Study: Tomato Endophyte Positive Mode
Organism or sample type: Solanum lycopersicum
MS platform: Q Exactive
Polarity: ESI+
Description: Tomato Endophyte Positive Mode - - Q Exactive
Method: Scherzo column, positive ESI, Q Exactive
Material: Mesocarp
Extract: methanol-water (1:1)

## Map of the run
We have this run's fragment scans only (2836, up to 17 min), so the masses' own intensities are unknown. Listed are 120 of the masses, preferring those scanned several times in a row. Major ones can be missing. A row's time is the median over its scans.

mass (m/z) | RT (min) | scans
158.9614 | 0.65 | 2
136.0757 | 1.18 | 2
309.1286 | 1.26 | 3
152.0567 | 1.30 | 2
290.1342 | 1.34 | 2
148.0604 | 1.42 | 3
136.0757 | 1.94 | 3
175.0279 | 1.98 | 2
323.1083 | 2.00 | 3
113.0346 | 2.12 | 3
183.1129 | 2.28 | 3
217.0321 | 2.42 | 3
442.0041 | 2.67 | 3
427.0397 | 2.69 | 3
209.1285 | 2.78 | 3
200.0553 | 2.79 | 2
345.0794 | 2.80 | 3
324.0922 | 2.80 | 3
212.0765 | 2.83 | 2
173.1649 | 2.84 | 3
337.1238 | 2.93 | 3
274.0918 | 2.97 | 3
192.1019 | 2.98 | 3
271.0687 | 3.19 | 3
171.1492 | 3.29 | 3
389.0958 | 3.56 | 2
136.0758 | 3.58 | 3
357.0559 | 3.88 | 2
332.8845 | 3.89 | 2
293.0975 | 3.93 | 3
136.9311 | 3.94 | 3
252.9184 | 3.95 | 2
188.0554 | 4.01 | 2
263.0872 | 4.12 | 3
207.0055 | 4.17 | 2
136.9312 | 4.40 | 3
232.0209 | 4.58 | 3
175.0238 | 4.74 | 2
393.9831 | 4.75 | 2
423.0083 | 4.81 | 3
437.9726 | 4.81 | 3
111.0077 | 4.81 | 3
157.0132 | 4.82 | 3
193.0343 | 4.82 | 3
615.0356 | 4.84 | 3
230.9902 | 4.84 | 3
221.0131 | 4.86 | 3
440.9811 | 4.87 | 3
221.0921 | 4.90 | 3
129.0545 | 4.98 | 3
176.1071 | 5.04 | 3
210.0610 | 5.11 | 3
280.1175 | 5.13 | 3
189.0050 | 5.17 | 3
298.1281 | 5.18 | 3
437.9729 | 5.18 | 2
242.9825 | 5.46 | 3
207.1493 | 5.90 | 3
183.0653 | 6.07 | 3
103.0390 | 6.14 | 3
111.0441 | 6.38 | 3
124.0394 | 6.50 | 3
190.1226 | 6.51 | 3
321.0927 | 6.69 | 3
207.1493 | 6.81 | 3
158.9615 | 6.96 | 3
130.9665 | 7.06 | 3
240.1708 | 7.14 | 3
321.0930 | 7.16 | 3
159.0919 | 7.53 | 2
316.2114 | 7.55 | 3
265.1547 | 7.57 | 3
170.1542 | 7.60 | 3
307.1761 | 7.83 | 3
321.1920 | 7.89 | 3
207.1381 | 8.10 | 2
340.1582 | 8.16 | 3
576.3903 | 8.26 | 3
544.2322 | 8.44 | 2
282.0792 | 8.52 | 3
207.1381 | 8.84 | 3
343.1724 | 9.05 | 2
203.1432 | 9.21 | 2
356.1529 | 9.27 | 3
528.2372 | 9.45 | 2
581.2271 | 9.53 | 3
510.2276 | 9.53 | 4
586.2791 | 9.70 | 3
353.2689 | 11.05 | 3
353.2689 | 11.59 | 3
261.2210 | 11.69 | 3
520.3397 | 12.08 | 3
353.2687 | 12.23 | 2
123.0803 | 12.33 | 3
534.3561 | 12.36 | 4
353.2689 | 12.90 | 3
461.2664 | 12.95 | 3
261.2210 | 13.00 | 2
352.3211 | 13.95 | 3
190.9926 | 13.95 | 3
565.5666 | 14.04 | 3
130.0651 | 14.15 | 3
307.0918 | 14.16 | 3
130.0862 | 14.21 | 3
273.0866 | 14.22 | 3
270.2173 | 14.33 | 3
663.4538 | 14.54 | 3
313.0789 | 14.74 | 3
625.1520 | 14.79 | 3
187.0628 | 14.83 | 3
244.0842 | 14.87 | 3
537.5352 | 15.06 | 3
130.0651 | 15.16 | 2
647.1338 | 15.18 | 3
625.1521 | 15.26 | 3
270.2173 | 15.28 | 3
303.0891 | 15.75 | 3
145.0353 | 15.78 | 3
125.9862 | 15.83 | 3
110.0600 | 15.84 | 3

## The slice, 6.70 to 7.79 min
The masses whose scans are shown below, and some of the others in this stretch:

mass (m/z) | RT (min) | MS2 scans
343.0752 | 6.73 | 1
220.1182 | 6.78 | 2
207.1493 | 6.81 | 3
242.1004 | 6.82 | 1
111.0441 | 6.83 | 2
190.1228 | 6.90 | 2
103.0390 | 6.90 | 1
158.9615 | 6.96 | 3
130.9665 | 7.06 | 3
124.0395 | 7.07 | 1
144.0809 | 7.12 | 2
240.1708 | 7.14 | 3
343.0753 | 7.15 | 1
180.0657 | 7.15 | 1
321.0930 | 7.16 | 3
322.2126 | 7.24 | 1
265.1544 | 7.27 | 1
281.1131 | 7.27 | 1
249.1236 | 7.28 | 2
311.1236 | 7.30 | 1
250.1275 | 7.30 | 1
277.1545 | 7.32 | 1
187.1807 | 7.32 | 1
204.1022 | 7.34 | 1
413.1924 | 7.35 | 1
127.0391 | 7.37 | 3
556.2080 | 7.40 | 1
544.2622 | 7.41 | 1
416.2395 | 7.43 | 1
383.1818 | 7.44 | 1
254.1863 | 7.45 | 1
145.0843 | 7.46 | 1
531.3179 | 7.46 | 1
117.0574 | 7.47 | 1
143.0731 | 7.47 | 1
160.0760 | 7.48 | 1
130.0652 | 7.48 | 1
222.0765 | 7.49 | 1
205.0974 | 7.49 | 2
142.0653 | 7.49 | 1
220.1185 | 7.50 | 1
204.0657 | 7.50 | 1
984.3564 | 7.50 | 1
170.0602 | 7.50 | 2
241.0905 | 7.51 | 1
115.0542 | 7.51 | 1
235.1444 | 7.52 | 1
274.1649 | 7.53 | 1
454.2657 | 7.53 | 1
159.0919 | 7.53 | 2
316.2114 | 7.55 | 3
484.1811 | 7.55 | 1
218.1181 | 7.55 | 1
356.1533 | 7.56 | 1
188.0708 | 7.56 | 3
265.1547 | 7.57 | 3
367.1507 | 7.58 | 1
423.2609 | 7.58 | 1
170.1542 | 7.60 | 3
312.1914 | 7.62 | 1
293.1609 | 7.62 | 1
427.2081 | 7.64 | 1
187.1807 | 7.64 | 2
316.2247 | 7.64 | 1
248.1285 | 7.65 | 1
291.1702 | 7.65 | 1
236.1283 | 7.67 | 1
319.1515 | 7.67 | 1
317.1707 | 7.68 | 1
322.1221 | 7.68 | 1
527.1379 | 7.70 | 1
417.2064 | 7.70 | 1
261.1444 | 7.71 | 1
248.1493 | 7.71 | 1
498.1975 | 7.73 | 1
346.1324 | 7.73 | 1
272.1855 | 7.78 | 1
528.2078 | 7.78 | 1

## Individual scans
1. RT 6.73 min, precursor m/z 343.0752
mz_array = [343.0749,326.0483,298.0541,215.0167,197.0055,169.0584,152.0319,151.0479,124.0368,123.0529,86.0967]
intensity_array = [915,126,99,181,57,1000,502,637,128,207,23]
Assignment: Ion C11H16N2NaO9+, likely [M+Na]+ of C11H16N2O9; structure open. (p = 0.96). Likely class: Carboxylic acids and derivatives.
Fragment ions: m/z 343.0749 precursor; m/z 326.0483 C11H13NNaO9+ loss of NH3; m/z 298.0541 C10H13NNaO8+ loss of CH3NO; m/z 215.0167 C6H8NaO7+; m/z 197.0055 C6H6NaO6+; m/z 169.0584 C5H10N2NaO3+; m/z 152.0319 C5H7NNaO3+; m/z 151.0479 C5H8N2NaO2+; m/z 124.0368 C4H7NNaO2+; m/z 123.0529 C4H8N2NaO+

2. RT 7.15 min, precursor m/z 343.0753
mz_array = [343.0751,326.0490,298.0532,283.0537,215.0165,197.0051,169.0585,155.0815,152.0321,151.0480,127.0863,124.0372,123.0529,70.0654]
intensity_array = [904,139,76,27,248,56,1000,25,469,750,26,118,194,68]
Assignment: Ion C11H16N2NaO9+, likely [M+Na]+ of C11H16N2O9; structure open. (p = 0.96). Likely class: Carboxylic acids and derivatives.
Fragment ions: m/z 343.0751 precursor; m/z 326.0490 C11H13NNaO9+ loss of NH3; m/z 298.0532 C10H13NNaO8+ loss of CH3NO; m/z 215.0165 C6H8NaO7+; m/z 169.0585 C5H10N2NaO3+; m/z 152.0321 C5H7NNaO3+; m/z 151.0480 C5H8N2NaO2+; m/z 124.0372 C4H7NNaO2+; m/z 123.0529 C4H8N2NaO+; m/z 70.0654 C4H8N+

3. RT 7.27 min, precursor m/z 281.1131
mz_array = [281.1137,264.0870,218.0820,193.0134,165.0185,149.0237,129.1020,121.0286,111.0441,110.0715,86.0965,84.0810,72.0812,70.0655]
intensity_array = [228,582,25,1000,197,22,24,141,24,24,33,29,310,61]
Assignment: Ion C13H17N2O5+, likely [M+H]+ of C13H16N2O5; structure open. (p = 0.99). Likely class: Benzene and substituted derivatives.
Fragment ions: m/z 281.1137 precursor; m/z 264.0870 C13H14NO5+ loss of NH3; m/z 193.0134 C9H5O5+ loss of C4H12N2; m/z 165.0185 C8H5O4+; m/z 121.0286 C7H5O2+; m/z 72.0812 C4H10N+; m/z 70.0655 C4H8N+
Ranked candidates for C13H16N2O5 [M+H]+: NCCCCNC(=O)c1cc(C(=O)O)cc(C(=O)O)c1 (in silico) (0.15); NCCCCNC(=O)c1c(O)cc(=O)c(O)cc1C=O (in silico) (0.03); none of these (0.82)

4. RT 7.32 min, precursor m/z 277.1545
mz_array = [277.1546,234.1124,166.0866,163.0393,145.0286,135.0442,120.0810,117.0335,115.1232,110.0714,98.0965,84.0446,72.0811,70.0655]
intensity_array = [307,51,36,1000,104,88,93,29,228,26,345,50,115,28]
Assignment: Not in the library, but it fragments like Caffeoyl putrescin (NCCCCNC(=O)C=Cc1ccc(O)c(O)c1) offset by +26.0157 = +C2H2. 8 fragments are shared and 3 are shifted. Formula C15H20N2O3, [M+H]+. Suggests C2H2 more (two carbons and a double bond). Treat the relationship as a lead only.
Fragment ions: m/z 277.1546 precursor; m/z 234.1124 C13H16NO3+ loss of C2H5N; m/z 163.0393 C9H7O3+; m/z 145.0286 C9H5O2+; m/z 135.0442 C8H7O2+; m/z 117.0335 C8H5O+; m/z 115.1232 C6H15N2+; m/z 98.0965 C6H12N+; m/z 72.0811 C4H10N+; m/z 70.0655 C4H8N+

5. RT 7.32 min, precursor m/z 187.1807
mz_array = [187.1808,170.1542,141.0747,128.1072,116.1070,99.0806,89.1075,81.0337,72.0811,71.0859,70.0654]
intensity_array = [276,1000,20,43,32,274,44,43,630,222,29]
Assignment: C10H22N2O, seen as [M+H]+. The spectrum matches putrescine-C6:0, CCCCCC(=O)NCCCCN (MSI level 2).
Fragment ions: m/z 187.1808 precursor; m/z 170.1542 C10H20NO+ loss of NH3; m/z 128.1072 C7H14NO+ (*CNC(=O)CCCCC); m/z 116.1070 C6H14NO+ (*NC(=O)CCCCC); m/z 99.0806 C6H11O+ (*C(=O)CCCCC); m/z 89.1075 C4H13N2+ (*NCCCCN); m/z 72.0811 C4H10N+ (*CCCCN); m/z 71.0859 C5H11+ (*CCCCC)

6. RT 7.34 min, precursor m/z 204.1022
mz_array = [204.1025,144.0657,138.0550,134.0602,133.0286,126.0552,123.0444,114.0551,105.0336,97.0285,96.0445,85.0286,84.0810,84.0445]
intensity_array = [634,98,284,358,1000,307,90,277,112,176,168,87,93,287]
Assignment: Composition C12H14NO2+; not identified further. (p = 0.91).
Fragment ions: m/z 204.1025 precursor; m/z 138.0550 C7H8NO2+ loss of C5H6; m/z 134.0602 C8H8NO+ loss of C4H6O; m/z 133.0286 C8H5O2+ loss of C4H9N; m/z 126.0552 C6H8NO2+ loss of C6H6; m/z 123.0444 C7H7O2+ loss of C5H7N; m/z 114.0551 C5H8NO2+ loss of C7H6; m/z 105.0336 C7H5O+ loss of C5H9NO; m/z 97.0285 C5H5O2+; m/z 96.0445 C5H6NO+; m/z 85.0286 C4H5O2+; m/z 84.0810 C5H10N+; m/z 84.0445 C4H6NO+

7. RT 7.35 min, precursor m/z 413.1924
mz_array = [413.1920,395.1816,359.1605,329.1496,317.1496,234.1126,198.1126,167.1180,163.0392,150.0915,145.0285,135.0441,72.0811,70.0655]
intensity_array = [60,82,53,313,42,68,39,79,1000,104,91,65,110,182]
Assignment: Ion C19H29N2O8+, likely [M+H]+ of C19H28N2O8; structure open. (p = 0.97).
Fragment ions: m/z 413.1920 precursor; m/z 395.1816 C19H27N2O7+ loss of H2O; m/z 359.1605 C19H23N2O5+ loss of 3 H2O; m/z 329.1496 C18H21N2O4+; m/z 317.1496 C17H21N2O4+; m/z 234.1126 C13H16NO3+; m/z 167.1180 C9H15N2O+; m/z 163.0392 C9H7O3+; m/z 150.0915 C9H12NO+; m/z 145.0285 C9H5O2+; m/z 135.0441 C8H7O2+; m/z 72.0811 C4H10N+; m/z 70.0655 C4H8N+
Ranked candidates for C19H28N2O8 [M+H]+: O=C(C=Cc1ccc(O)c(O)c1)NCCCCNCC(=O)C(O)C(O)C(O)CO (in silico) (0.17); none of these (0.83)

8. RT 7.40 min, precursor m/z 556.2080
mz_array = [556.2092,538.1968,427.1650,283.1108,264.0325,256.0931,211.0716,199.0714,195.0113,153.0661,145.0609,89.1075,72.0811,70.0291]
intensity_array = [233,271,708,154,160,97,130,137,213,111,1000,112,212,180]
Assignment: Ion C23H34N5O9S+, likely [M+H]+ of C23H33N5O9S; structure open. (p = 0.93). Likely class: Carboxylic acids and derivatives.
Fragment ions: m/z 556.2092 precursor; m/z 538.1968 C23H32N5O8S+ loss of H2O; m/z 427.1650 C18H27N4O6S+; m/z 264.0325 C12H10NO4S+; m/z 256.0931 C10H14N3O5+; m/z 211.0716 C9H11N2O4+; m/z 199.0714 C8H11N2O4+; m/z 195.0113 C9H7O3S+; m/z 153.0661 C7H9N2O2+; m/z 145.0609 C5H9N2O3+; m/z 89.1075 C4H13N2+; m/z 72.0811 C4H10N+; m/z 70.0291 C3H4NO+

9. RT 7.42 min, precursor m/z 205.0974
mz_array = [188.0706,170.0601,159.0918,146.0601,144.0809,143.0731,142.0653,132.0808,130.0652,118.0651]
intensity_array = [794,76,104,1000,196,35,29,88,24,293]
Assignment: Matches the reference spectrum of Tryptophan. Formula C11H12N2O2, ion [M+H]+, structure C(=O)(O)C(N)Cc1c[nH]c2ccccc12. Class: Organoheterocyclic compounds > Indoles and derivatives.
Fragment ions: m/z 188.0706 C11H10NO2+ loss of NH3; m/z 170.0601 C11H8NO+ loss of H2O + NH3; m/z 159.0918 C10H11N2+ tryptophan immonium; m/z 146.0601 C9H8NO+ loss of C2H5NO; m/z 144.0809 C10H10N+ loss of CH3NO2; m/z 142.0653 C10H8N+ loss of CH5NO2; m/z 132.0808 C9H10N+ (*Cc1c[nH]c2ccccc12); m/z 130.0652 C9H8N+ indolylmethyl (quinolinium); m/z 118.0651 C8H8N+ (*c1c[nH]c2ccccc12)

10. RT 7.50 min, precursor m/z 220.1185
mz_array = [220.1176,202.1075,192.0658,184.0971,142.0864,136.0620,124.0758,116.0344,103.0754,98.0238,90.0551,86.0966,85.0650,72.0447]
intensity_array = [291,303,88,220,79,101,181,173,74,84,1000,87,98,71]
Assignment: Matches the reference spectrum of pantothenic acid. Formula C9H17NO5, ion [M+H]+, structure CC(C)(CO)C(O)C(=O)NCCC(=O)O. (Organooxygen compounds).
Fragment ions: m/z 220.1176 precursor; m/z 202.1075 C9H16NO4+ loss of H2O; m/z 184.0971 C9H14NO3+ loss of 2 H2O; m/z 142.0864 C7H12NO2+ loss of C2H6O3; m/z 124.0758 C7H10NO+; m/z 116.0344 C4H6NO3+ (*C(=O)NCCC(=O)O); m/z 103.0754 C5H11O2+ (*C(O)C(C)(C)CO); m/z 98.0238 C4H4NO2+; m/z 90.0551 C3H8NO2+; m/z 86.0966 C5H12N+; m/z 85.0650 C5H9O+; m/z 72.0447 C3H6NO+

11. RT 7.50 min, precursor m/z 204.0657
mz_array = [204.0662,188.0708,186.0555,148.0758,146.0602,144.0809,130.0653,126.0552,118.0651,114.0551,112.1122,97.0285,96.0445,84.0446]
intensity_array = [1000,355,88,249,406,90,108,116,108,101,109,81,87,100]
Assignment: Composition C11H10NO3+; not identified further. Possibly formed in the source. (p = 1.00).
Fragment ions: m/z 204.0662 precursor; m/z 186.0555 C11H8NO2+ loss of H2O; m/z 148.0758 C9H10NO+ loss of C2O2; m/z 146.0602 C9H8NO+ loss of C2H2O2; m/z 130.0653 C9H8N+ loss of C2H2O3; m/z 118.0651 C8H8N+ loss of C3H2O3; m/z 97.0285 C5H5O2+; m/z 96.0445 C5H6NO+; m/z 84.0446 C4H6NO+

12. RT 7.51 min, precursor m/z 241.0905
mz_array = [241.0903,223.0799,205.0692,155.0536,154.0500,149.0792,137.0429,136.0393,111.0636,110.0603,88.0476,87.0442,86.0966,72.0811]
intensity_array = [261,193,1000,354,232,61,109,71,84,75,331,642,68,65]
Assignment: Composition C11H14NO5+; not identified further. The selected precursor is its M+1 isotope peak.

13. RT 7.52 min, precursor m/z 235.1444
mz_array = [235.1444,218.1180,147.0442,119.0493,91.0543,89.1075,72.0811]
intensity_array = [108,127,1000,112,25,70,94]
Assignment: Level 3: C13H18N2O2 | [M+H]+ | Coumaroyl putrescin or isomer | NCCCCNC(=O)C=Cc1ccc(O)cc1. Class: Cinnamic acids and derivatives.
Fragment ions: m/z 235.1444 precursor; m/z 218.1180 C13H16NO2+ loss of NH3; m/z 147.0442 C9H7O2+ loss of C4H12N2; m/z 119.0493 C8H7O+; m/z 91.0543 C7H7+; m/z 89.1075 C4H13N2+

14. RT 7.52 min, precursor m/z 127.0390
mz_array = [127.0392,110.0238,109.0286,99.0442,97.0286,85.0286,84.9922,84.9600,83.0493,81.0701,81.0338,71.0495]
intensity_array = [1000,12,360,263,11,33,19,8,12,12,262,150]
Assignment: Composition C6H7O3+; not identified further. (p = 1.00).
Fragment ions: m/z 127.0392 precursor; m/z 109.0286 C6H5O2+ loss of H2O; m/z 99.0442 C5H7O2+ loss of CO; m/z 85.0286 C4H5O2+ loss of C2H2O; m/z 84.9922 C3HO3+ loss of C3H6; m/z 81.0338 C5H5O+ loss of CH2O2; m/z 71.0495 C4H7O+ loss of C2O2

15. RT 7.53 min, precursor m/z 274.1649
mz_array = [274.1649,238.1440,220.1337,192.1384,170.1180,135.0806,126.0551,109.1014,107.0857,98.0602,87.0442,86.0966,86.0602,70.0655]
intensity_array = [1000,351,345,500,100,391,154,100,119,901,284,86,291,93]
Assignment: Ion C13H24NO5+, likely [M+H]+ of C13H23NO5; structure open. (p = 0.94). Likely class: Carboxylic acids and derivatives.
Fragment ions: m/z 274.1649 precursor; m/z 238.1440 C13H20NO3+ loss of 2 H2O; m/z 220.1337 C13H18NO2+ loss of 3 H2O; m/z 192.1384 C12H18NO+; m/z 170.1180 C9H16NO2+; m/z 135.0806 C9H11O+; m/z 126.0551 C6H8NO2+; m/z 109.1014 C8H13+; m/z 107.0857 C8H11+; m/z 98.0602 C5H8NO+; m/z 87.0442 C4H7O2+; m/z 86.0966 C5H12N+; m/z 86.0602 C4H8NO+; m/z 70.0655 C4H8N+

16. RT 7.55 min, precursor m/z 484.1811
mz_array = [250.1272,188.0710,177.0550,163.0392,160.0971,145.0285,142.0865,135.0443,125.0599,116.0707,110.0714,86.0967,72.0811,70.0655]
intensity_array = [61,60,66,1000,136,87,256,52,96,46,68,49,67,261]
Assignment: Ion C22H30NO11+, likely [M+H]+ of C22H29NO11; structure open. (p = 0.82).
Fragment ions: m/z 188.0710 C11H10NO2+; m/z 177.0550 C10H9O3+; m/z 163.0392 C9H7O3+; m/z 160.0971 C7H14NO3+; m/z 145.0285 C9H5O2+; m/z 142.0865 C7H12NO2+; m/z 135.0443 C8H7O2+; m/z 125.0599 C7H9O2+; m/z 116.0707 C5H10NO2+; m/z 86.0967 C5H12N+; m/z 72.0811 C4H10N+; m/z 70.0655 C4H8N+

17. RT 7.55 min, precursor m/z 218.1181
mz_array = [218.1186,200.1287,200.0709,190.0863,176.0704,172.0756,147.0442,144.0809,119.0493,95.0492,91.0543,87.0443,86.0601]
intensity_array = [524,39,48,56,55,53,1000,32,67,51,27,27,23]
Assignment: Comes out with scan 13, and together they fit one molecule, C13H18N2O2, as [M+H]+ there and [M+H-NH3]+ here. That would make the ion C13H16NO2+.
Fragment ions: m/z 218.1186 precursor; m/z 190.0863 C11H12NO2+ loss of C2H4; m/z 176.0704 C10H10NO2+ loss of C3H6; m/z 172.0756 C11H10NO+ loss of C2H6O; m/z 147.0442 C9H7O2+ loss of C4H9N; m/z 119.0493 C8H7O+ loss of C5H9NO; m/z 95.0492 C6H7O+
Ranked candidates for C13H17NO3 [M+H-H2O]+: CC(C)(N)COC(=O)C=Cc1ccc(O)cc1 (in silico) (0.07); CC(CO)CNC(=O)C=Cc1ccc(O)cc1 (0.03); none of these (0.90)

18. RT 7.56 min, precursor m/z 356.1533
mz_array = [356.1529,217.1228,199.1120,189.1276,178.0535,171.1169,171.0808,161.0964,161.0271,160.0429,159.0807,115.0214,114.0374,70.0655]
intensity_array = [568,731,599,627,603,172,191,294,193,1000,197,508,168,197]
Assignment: Tentative composition C17H26NO5S+. This scan alone may not settle the call. (p = 0.59).
Fragment ions: m/z 356.1529 precursor; m/z 217.1228 C14H17O2+; m/z 199.1120 C14H15O+; m/z 189.1276 C13H17O+; m/z 178.0535 C6H12NO3S+; m/z 171.1169 C13H15+; m/z 171.0808 C12H11O+; m/z 161.0964 C11H13O+; m/z 161.0271 C6H9O3S+; m/z 160.0429 C6H10NO2S+; m/z 159.0807 C11H11O+; m/z 115.0214 C5H7OS+; m/z 114.0374 C5H8NS+; m/z 70.0655 C4H8N+

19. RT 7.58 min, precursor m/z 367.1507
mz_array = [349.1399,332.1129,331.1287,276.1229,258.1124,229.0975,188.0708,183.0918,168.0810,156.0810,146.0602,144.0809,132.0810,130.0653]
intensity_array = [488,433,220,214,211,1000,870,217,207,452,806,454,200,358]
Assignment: C17H22N2O7, [M+H]+: 1-beta-D-Glucopyranosyl-L-tryptophan or an isomer (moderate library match). NC(Cc1cn(C2OC(CO)C(O)C(O)C2O)c2ccccc12)C(=O)O. Class: Nucleosides, nucleotides, and analogues / Nucleoside and nucleotide analogues.
Fragment ions: m/z 332.1129 C17H18NO6+ loss of H2O + NH3; m/z 276.1229 C15H18NO4+ loss of C2H5NO3; m/z 258.1124 C15H16NO3+; m/z 229.0975 C13H13N2O2+; m/z 188.0708 C11H10NO2+; m/z 183.0918 C12H11N2+; m/z 168.0810 C12H10N+; m/z 156.0810 C11H10N+; m/z 146.0602 C9H8NO+; m/z 144.0809 C10H10N+; m/z 132.0810 C9H10N+; m/z 130.0653 C9H8N+

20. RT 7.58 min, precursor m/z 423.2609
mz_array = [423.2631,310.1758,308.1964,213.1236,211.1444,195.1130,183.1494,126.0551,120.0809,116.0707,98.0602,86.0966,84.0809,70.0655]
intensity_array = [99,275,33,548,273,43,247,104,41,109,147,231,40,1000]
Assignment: Ion C21H35N4O5+, likely [M+H]+ of C21H34N4O5; structure open. (p = 0.99). Likely class: Polypeptides.
Fragment ions: m/z 423.2631 precursor; m/z 310.1758 C15H24N3O4+; m/z 213.1236 C10H17N2O3+; m/z 211.1444 C11H19N2O2+; m/z 195.1130 C10H15N2O2+; m/z 183.1494 C10H19N2O+; m/z 126.0551 C6H8NO2+; m/z 120.0809 C8H10N+; m/z 116.0707 C5H10NO2+; m/z 98.0602 C5H8NO+; m/z 86.0966 C5H12N+; m/z 70.0655 C4H8N+
Ranked candidates for C21H34N4O5 [M+H]+: CC(C)CC(N)C(=O)N1CCCC1C(=O)N1CCCC1C(=O)N1CCCC1C(=O)O (in silico) (0.12); CCC(C)C(N)C(=O)N1CCCC1C(=O)N1CCCC1C(=O)N1CCCC1C(=O)O (in silico) (0.09); none of these (0.79)

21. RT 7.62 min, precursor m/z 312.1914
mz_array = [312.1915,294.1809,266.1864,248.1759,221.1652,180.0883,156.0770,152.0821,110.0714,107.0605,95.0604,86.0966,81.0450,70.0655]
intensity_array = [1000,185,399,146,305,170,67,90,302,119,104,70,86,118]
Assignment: Ion C15H26N3O4+, likely [M+H]+ of C15H25N3O4; structure open. (p = 0.93). Likely class: Carboxylic acids and derivatives.
Fragment ions: m/z 312.1915 precursor; m/z 294.1809 C15H24N3O3+ loss of H2O; m/z 266.1864 C14H24N3O2+ loss of CH2O2; m/z 248.1759 C14H22N3O+ loss of CH2O2 + H2O; m/z 221.1652 C13H21N2O+ loss of C2H5NO3; m/z 156.0770 C6H10N3O2+; m/z 152.0821 C7H10N3O+; m/z 110.0714 C5H8N3+; m/z 107.0605 C6H7N2+; m/z 95.0604 C5H7N2+; m/z 86.0966 C5H12N+; m/z 81.0450 C4H5N2+; m/z 70.0655 C4H8N+
Ranked candidates for C15H25N3O4 [M+H]+: CCCCCC1OC(O)CC1n1cnc(CC(N)C(=O)O)c1 (0.19); none of these (0.81)

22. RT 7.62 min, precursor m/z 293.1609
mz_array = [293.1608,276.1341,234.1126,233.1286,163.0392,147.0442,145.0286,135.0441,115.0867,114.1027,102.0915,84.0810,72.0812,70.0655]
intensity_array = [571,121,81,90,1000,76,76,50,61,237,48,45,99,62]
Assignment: [M+H]+ of C14H20N4O3; best candidate, uncertain: Caffeoylagmatine, NC(N)=NCCCCNC(=O)C=Cc1ccc(O)c(O)c1. (p = 0.52). Likely class: Cinnamic acids and derivatives.
Fragment ions: m/z 293.1608 precursor; m/z 276.1341 C14H18N3O3+ loss of NH3; m/z 234.1126 C13H16NO3+ loss of CH5N3; m/z 233.1286 C13H17N2O2+ loss of CH4N2O; m/z 163.0392 C9H7O3+; m/z 147.0442 C9H7O2+; m/z 145.0286 C9H5O2+; m/z 135.0441 C8H7O2+; m/z 115.0867 C5H11N2O+; m/z 114.1027 C5H12N3+; m/z 102.0915 C5H12NO+; m/z 84.0810 C5H10N+; m/z 72.0812 C4H10N+; m/z 70.0655 C4H8N+
Ranked candidates for C14H20N4O3 [M+H]+: Caffeoylagmatine, NC(N)=NCCCCNC(=O)C=Cc1ccc(O)c(O)c1 (0.52); NCCCCN=C(N)NC(=O)C=Cc1ccc(O)c(O)c1 (0.04); none of these (0.44)

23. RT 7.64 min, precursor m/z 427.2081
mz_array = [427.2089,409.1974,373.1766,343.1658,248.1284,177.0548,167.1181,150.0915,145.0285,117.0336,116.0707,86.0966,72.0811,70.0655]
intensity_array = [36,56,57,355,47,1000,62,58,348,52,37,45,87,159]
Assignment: Ion C20H31N2O8+, likely [M+H]+ of C20H30N2O8; structure open. (p = 0.95).
Fragment ions: m/z 427.2089 precursor; m/z 409.1974 C20H29N2O7+ loss of H2O; m/z 373.1766 C20H25N2O5+ loss of 3 H2O; m/z 343.1658 C19H23N2O4+; m/z 248.1284 C14H18NO3+; m/z 177.0548 C10H9O3+; m/z 167.1181 C9H15N2O+; m/z 150.0915 C9H12NO+; m/z 145.0285 C9H5O2+; m/z 117.0336 C8H5O+; m/z 86.0966 C5H12N+; m/z 72.0811 C4H10N+; m/z 70.0655 C4H8N+
Ranked candidates for C20H30N2O8 [M+H]+: COc1cc(C=CC(=O)NCCCCNCC(=O)C(O)C(O)C(O)CO)ccc1O (in silico) (0.22); none of these (0.78)

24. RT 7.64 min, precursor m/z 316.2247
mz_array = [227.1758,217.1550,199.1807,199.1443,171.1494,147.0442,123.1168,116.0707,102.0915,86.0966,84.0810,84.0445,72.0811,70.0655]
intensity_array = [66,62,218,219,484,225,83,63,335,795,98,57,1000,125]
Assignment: Tentative composition C15H30N3O4+. This scan alone may not settle the call. (p = 0.69).
Fragment ions: m/z 227.1758 C12H23N2O2+ loss of C3H7NO2; m/z 217.1550 C10H21N2O3+ loss of C5H9NO; m/z 199.1807 C11H23N2O+; m/z 199.1443 C10H19N2O2+; m/z 171.1494 C9H19N2O+; m/z 147.0442 C9H7O2+; m/z 123.1168 C9H15+; m/z 116.0707 C5H10NO2+; m/z 102.0915 C5H12NO+; m/z 86.0966 C5H12N+; m/z 84.0810 C5H10N+; m/z 84.0445 C4H6NO+; m/z 72.0811 C4H10N+; m/z 70.0655 C4H8N+

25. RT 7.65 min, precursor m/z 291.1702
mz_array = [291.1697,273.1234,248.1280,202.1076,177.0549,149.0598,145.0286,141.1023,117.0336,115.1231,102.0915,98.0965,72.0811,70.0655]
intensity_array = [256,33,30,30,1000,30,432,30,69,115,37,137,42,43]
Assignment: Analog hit: Feruloylputrescine | COc1cc(C=CC(=O)NCCCCN)ccc1O | [M+H]+ | delta +26.0157 | +C2H2. (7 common, 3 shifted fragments) Likely C16H22N2O3, observed as [M+H]+. Most simply C2H2 more (two carbons and a double bond), position undetermined. The scaffold is a hypothesis.
Fragment ions: m/z 291.1697 precursor; m/z 248.1280 C14H18NO3+ loss of C2H5N; m/z 177.0549 C10H9O3+; m/z 149.0598 C9H9O2+; m/z 145.0286 C9H5O2+; m/z 141.1023 C7H13N2O+; m/z 117.0336 C8H5O+; m/z 115.1231 C6H15N2+; m/z 98.0965 C6H12N+; m/z 72.0811 C4H10N+

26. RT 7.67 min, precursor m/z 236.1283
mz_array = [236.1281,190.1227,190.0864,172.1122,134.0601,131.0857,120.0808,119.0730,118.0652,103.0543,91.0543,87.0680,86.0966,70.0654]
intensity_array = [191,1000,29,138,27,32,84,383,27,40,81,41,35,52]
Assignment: Composition C13H18NO3+; not identified further. (p = 1.00). Likely class: Carboxylic acids and derivatives.
Fragment ions: m/z 236.1281 precursor; m/z 190.1227 C12H16NO+ loss of CH2O2; m/z 172.1122 C12H14N+ loss of CH2O2 + H2O; m/z 120.0808 C8H10N+; m/z 119.0730 C8H9N+•; m/z 91.0543 C7H7+; m/z 70.0654 C4H8N+

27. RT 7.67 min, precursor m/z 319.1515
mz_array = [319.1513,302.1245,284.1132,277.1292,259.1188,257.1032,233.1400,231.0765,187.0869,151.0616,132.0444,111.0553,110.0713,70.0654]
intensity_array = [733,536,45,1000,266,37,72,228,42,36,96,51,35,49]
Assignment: Formula only (level 4): C14H18N6O3, [M+H]+.
Fragment ions: m/z 319.1513 precursor; m/z 302.1245 C14H16N5O3+ loss of NH3; m/z 284.1132 C14H14N5O2+ loss of H2O + NH3; m/z 277.1292 C13H17N4O3+ loss of CH2N2; m/z 259.1188 C13H15N4O2+ loss of CH4N2O; m/z 233.1400 C12H17N4O+ loss of C2H2N2O2; m/z 231.0765 C12H11N2O3+ loss of C2H8N4; m/z 187.0869 C11H11N2O+; m/z 132.0444 C8H6NO+; m/z 111.0553 C5H7N2O+; m/z 70.0654 C4H8N+

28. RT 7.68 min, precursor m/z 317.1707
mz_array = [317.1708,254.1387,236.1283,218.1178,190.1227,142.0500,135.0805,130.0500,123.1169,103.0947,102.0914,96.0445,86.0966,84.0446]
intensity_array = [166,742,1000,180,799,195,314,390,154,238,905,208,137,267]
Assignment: Composition C14H25N2O6+; not identified further. (p = 0.99). Likely class: Carboxylic acids and derivatives.
Fragment ions: m/z 317.1708 precursor; m/z 254.1387 C13H20NO4+ loss of CH5NO2; m/z 236.1283 C13H18NO3+; m/z 218.1178 C13H16NO2+; m/z 190.1227 C12H16NO+; m/z 142.0500 C6H8NO3+; m/z 135.0805 C9H11O+; m/z 130.0500 C5H8NO3+; m/z 123.1169 C9H15+; m/z 102.0914 C5H12NO+; m/z 96.0445 C5H6NO+; m/z 86.0966 C5H12N+; m/z 84.0446 C4H6NO+

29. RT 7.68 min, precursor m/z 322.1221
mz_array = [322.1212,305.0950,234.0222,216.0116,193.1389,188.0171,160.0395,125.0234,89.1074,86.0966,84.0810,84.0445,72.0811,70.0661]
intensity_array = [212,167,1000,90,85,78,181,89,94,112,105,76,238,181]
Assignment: Precursor ion composition C15H20N3O3S+; no structure assigned.
Fragment ions: m/z 322.1212 precursor; m/z 305.0950 C15H17N2O3S+ loss of NH3; m/z 234.0222 C11H8NO3S+ loss of C4H12N2; m/z 188.0171 C10H6NOS+; m/z 160.0395 C9H6NO2+; m/z 125.0234 C6H5O3+; m/z 89.1074 C4H13N2+; m/z 86.0966 C5H12N+; m/z 84.0810 C5H10N+; m/z 84.0445 C4H6NO+; m/z 72.0811 C4H10N+; m/z 70.0661 C4H8N+

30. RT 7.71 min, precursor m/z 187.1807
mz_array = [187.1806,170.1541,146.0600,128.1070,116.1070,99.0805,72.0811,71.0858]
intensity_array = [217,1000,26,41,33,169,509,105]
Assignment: putrescine-C6:0, C10H22N2O, [M+H]+, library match (level 2). SMILES CCCCCC(=O)NCCCCN.
Fragment ions: m/z 187.1806 precursor; m/z 170.1541 C10H20NO+ loss of NH3; m/z 128.1070 C7H14NO+ (*CNC(=O)CCCCC); m/z 116.1070 C6H14NO+ (*NC(=O)CCCCC); m/z 99.0805 C6H11O+ (*C(=O)CCCCC); m/z 72.0811 C4H10N+ (*CCCCN); m/z 71.0858 C5H11+ (*CCCCC)

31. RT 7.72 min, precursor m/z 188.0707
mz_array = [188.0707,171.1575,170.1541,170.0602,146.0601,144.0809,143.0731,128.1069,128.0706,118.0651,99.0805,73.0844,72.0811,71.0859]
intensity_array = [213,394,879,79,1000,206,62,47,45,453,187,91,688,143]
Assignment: This mass peaks at the same time as that of scan 9, and together they fit one molecule, C11H12N2O2, as [M+H]+ there and [M+H-NH3]+ here. The ion is then C11H10NO2+.

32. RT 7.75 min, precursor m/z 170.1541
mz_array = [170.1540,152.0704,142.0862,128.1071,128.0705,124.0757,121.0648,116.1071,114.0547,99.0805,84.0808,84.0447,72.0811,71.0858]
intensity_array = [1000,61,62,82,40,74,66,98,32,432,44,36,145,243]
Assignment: Comes out with scan 30, and together they fit one molecule, C10H22N2O, as [M+H]+ there and [M+H-NH3]+ here. The ion is then C10H20NO+.
Fragment ions: m/z 170.1540 precursor; m/z 128.1071 C7H14NO+ loss of C3H6; m/z 116.1071 C6H14NO+ loss of C4H6; m/z 99.0805 C6H11O+ loss of C4H9N; m/z 84.0808 C5H10N+ loss of C5H10O; m/z 84.0447 C4H6NO+ loss of C6H14; m/z 72.0811 C4H10N+ loss of C6H10O; m/z 71.0858 C5H11+ loss of C5H9NO

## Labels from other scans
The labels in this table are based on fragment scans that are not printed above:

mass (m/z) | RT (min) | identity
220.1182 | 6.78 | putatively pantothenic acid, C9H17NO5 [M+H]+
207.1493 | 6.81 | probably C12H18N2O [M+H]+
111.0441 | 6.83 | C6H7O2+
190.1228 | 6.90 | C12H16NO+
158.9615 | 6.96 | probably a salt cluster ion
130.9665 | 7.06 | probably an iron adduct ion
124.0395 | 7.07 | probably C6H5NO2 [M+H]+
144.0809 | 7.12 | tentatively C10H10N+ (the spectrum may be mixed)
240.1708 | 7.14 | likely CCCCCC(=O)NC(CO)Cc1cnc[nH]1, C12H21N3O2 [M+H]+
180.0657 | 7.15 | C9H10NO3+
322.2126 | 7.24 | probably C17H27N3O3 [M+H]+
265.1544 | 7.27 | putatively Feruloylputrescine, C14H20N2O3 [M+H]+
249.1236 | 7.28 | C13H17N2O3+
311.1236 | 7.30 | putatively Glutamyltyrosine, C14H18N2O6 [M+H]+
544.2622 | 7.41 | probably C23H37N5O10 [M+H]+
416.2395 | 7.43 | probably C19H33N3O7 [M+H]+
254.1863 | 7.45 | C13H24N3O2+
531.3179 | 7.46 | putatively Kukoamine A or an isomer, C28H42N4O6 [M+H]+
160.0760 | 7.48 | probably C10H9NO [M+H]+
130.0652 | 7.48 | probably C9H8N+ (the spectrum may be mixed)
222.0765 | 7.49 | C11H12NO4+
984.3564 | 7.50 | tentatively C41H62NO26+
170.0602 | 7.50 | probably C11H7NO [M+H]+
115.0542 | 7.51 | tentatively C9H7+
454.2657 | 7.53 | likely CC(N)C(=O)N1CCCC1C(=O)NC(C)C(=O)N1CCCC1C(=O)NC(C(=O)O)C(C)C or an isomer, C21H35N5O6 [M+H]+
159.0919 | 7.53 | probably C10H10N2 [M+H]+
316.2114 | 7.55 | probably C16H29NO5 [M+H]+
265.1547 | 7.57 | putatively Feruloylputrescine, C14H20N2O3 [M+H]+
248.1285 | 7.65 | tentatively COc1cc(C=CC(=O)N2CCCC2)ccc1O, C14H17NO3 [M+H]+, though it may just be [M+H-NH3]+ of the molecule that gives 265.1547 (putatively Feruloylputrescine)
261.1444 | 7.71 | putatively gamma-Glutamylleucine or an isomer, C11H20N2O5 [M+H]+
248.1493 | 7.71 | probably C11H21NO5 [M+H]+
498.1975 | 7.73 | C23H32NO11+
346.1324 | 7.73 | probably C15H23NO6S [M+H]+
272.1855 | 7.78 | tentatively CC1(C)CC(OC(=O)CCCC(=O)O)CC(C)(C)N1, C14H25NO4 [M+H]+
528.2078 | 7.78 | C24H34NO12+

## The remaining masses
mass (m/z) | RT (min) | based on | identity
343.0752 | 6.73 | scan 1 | probably C11H16N2O9 [M+Na]+
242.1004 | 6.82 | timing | probably [M+Na]+ of the molecule that gives 220.1182 (putatively pantothenic acid)
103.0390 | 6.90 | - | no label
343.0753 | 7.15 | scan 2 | probably C11H16N2O9 [M+Na]+
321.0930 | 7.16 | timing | probably [M+H]+ of the molecule that gives 343.0753 (C11H16N2O9)
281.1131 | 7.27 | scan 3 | probably C13H16N2O5 [M+H]+
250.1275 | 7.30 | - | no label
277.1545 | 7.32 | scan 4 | probably C15H20N2O3 [M+H]+
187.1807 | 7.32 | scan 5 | putatively putrescine-C6:0, C10H22N2O [M+H]+
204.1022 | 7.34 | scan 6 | C12H14NO2+
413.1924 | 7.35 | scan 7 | probably C19H28N2O8 [M+H]+
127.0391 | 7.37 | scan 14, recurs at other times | C6H7O3+ (perhaps background, or a peak's tail)
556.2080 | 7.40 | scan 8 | probably C23H33N5O9S [M+H]+
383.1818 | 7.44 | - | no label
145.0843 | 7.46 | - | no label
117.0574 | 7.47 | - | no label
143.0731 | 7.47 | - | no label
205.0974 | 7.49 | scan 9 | putatively Tryptophan, C11H12N2O2 [M+H]+
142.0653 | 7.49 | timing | probably [M+H-NH3]+ of the molecule that gives 159.0919 (C10H10N2)
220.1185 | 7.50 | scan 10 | putatively pantothenic acid, C9H17NO5 [M+H]+
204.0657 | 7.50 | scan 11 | C11H10NO3+
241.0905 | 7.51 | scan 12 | perhaps an isotope peak of C11H14NO5+
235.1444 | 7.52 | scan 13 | tentatively Coumaroyl putrescin or an isomer, C13H18N2O2 [M+H]+
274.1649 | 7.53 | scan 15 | probably C13H23NO5 [M+H]+
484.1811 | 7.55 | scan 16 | probably C22H29NO11 [M+H]+
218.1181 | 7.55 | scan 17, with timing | probably [M+H-NH3]+ of the molecule that gives 235.1444 (tentatively Coumaroyl putrescin or an isomer)
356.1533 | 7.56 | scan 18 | tentatively C17H26NO5S+
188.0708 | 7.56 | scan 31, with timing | probably [M+H-NH3]+ of the molecule that gives 205.0974 (putatively Tryptophan)
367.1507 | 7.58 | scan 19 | tentatively 1-beta-D-Glucopyranosyl-L-tryptophan or an isomer, C17H22N2O7 [M+H]+
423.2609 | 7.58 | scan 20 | probably C21H34N4O5 [M+H]+
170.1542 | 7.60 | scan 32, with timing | probably [M+H-NH3]+ of the molecule that gives 187.1807 (putatively putrescine-C6:0)
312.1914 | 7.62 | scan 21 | probably C15H25N3O4 [M+H]+
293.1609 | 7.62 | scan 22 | tentatively Caffeoylagmatine, C14H20N4O3 [M+H]+
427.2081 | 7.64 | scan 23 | probably C20H30N2O8 [M+H]+
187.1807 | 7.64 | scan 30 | putatively putrescine-C6:0, C10H22N2O [M+H]+
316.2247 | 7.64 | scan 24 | tentatively C15H30N3O4+
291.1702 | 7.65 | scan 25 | probably C16H22N2O3 [M+H]+
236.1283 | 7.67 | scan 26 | C13H18NO3+
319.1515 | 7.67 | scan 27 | probably C14H18N6O3 [M+H]+
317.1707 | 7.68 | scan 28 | C14H25N2O6+
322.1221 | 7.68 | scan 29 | C15H20N3O3S+
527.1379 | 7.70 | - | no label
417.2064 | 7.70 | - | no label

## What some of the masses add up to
- At 6.78 min, 2 masses probably come from one molecule, putatively pantothenic acid (C9H17NO5): 220.1182 [M+H]+ and 242.1004 [M+Na]+.
- At 7.15 min, 2 masses probably come from one molecule, C11H16N2O9: 343.0753 [M+Na]+ and 321.0930 [M+H]+.
- At 7.49 min, 2 masses probably come from one molecule, putatively Tryptophan (C11H12N2O2): 205.0974 [M+H]+ and 188.0708 [M+H-NH3]+.
- At 7.52 min, 2 masses probably come from one molecule, tentatively Coumaroyl putrescin or an isomer (C13H18N2O2): 235.1444 [M+H]+ and 218.1181 [M+H-NH3]+.
- At 7.53 min, 2 masses probably come from one molecule, C10H10N2: 159.0919 [M+H]+ and 142.0653 [M+H-NH3]+.
- At 7.64 min, 2 masses probably come from one molecule, putatively putrescine-C6:0 (C10H22N2O): 187.1807 [M+H]+ and 170.1542 [M+H-NH3]+.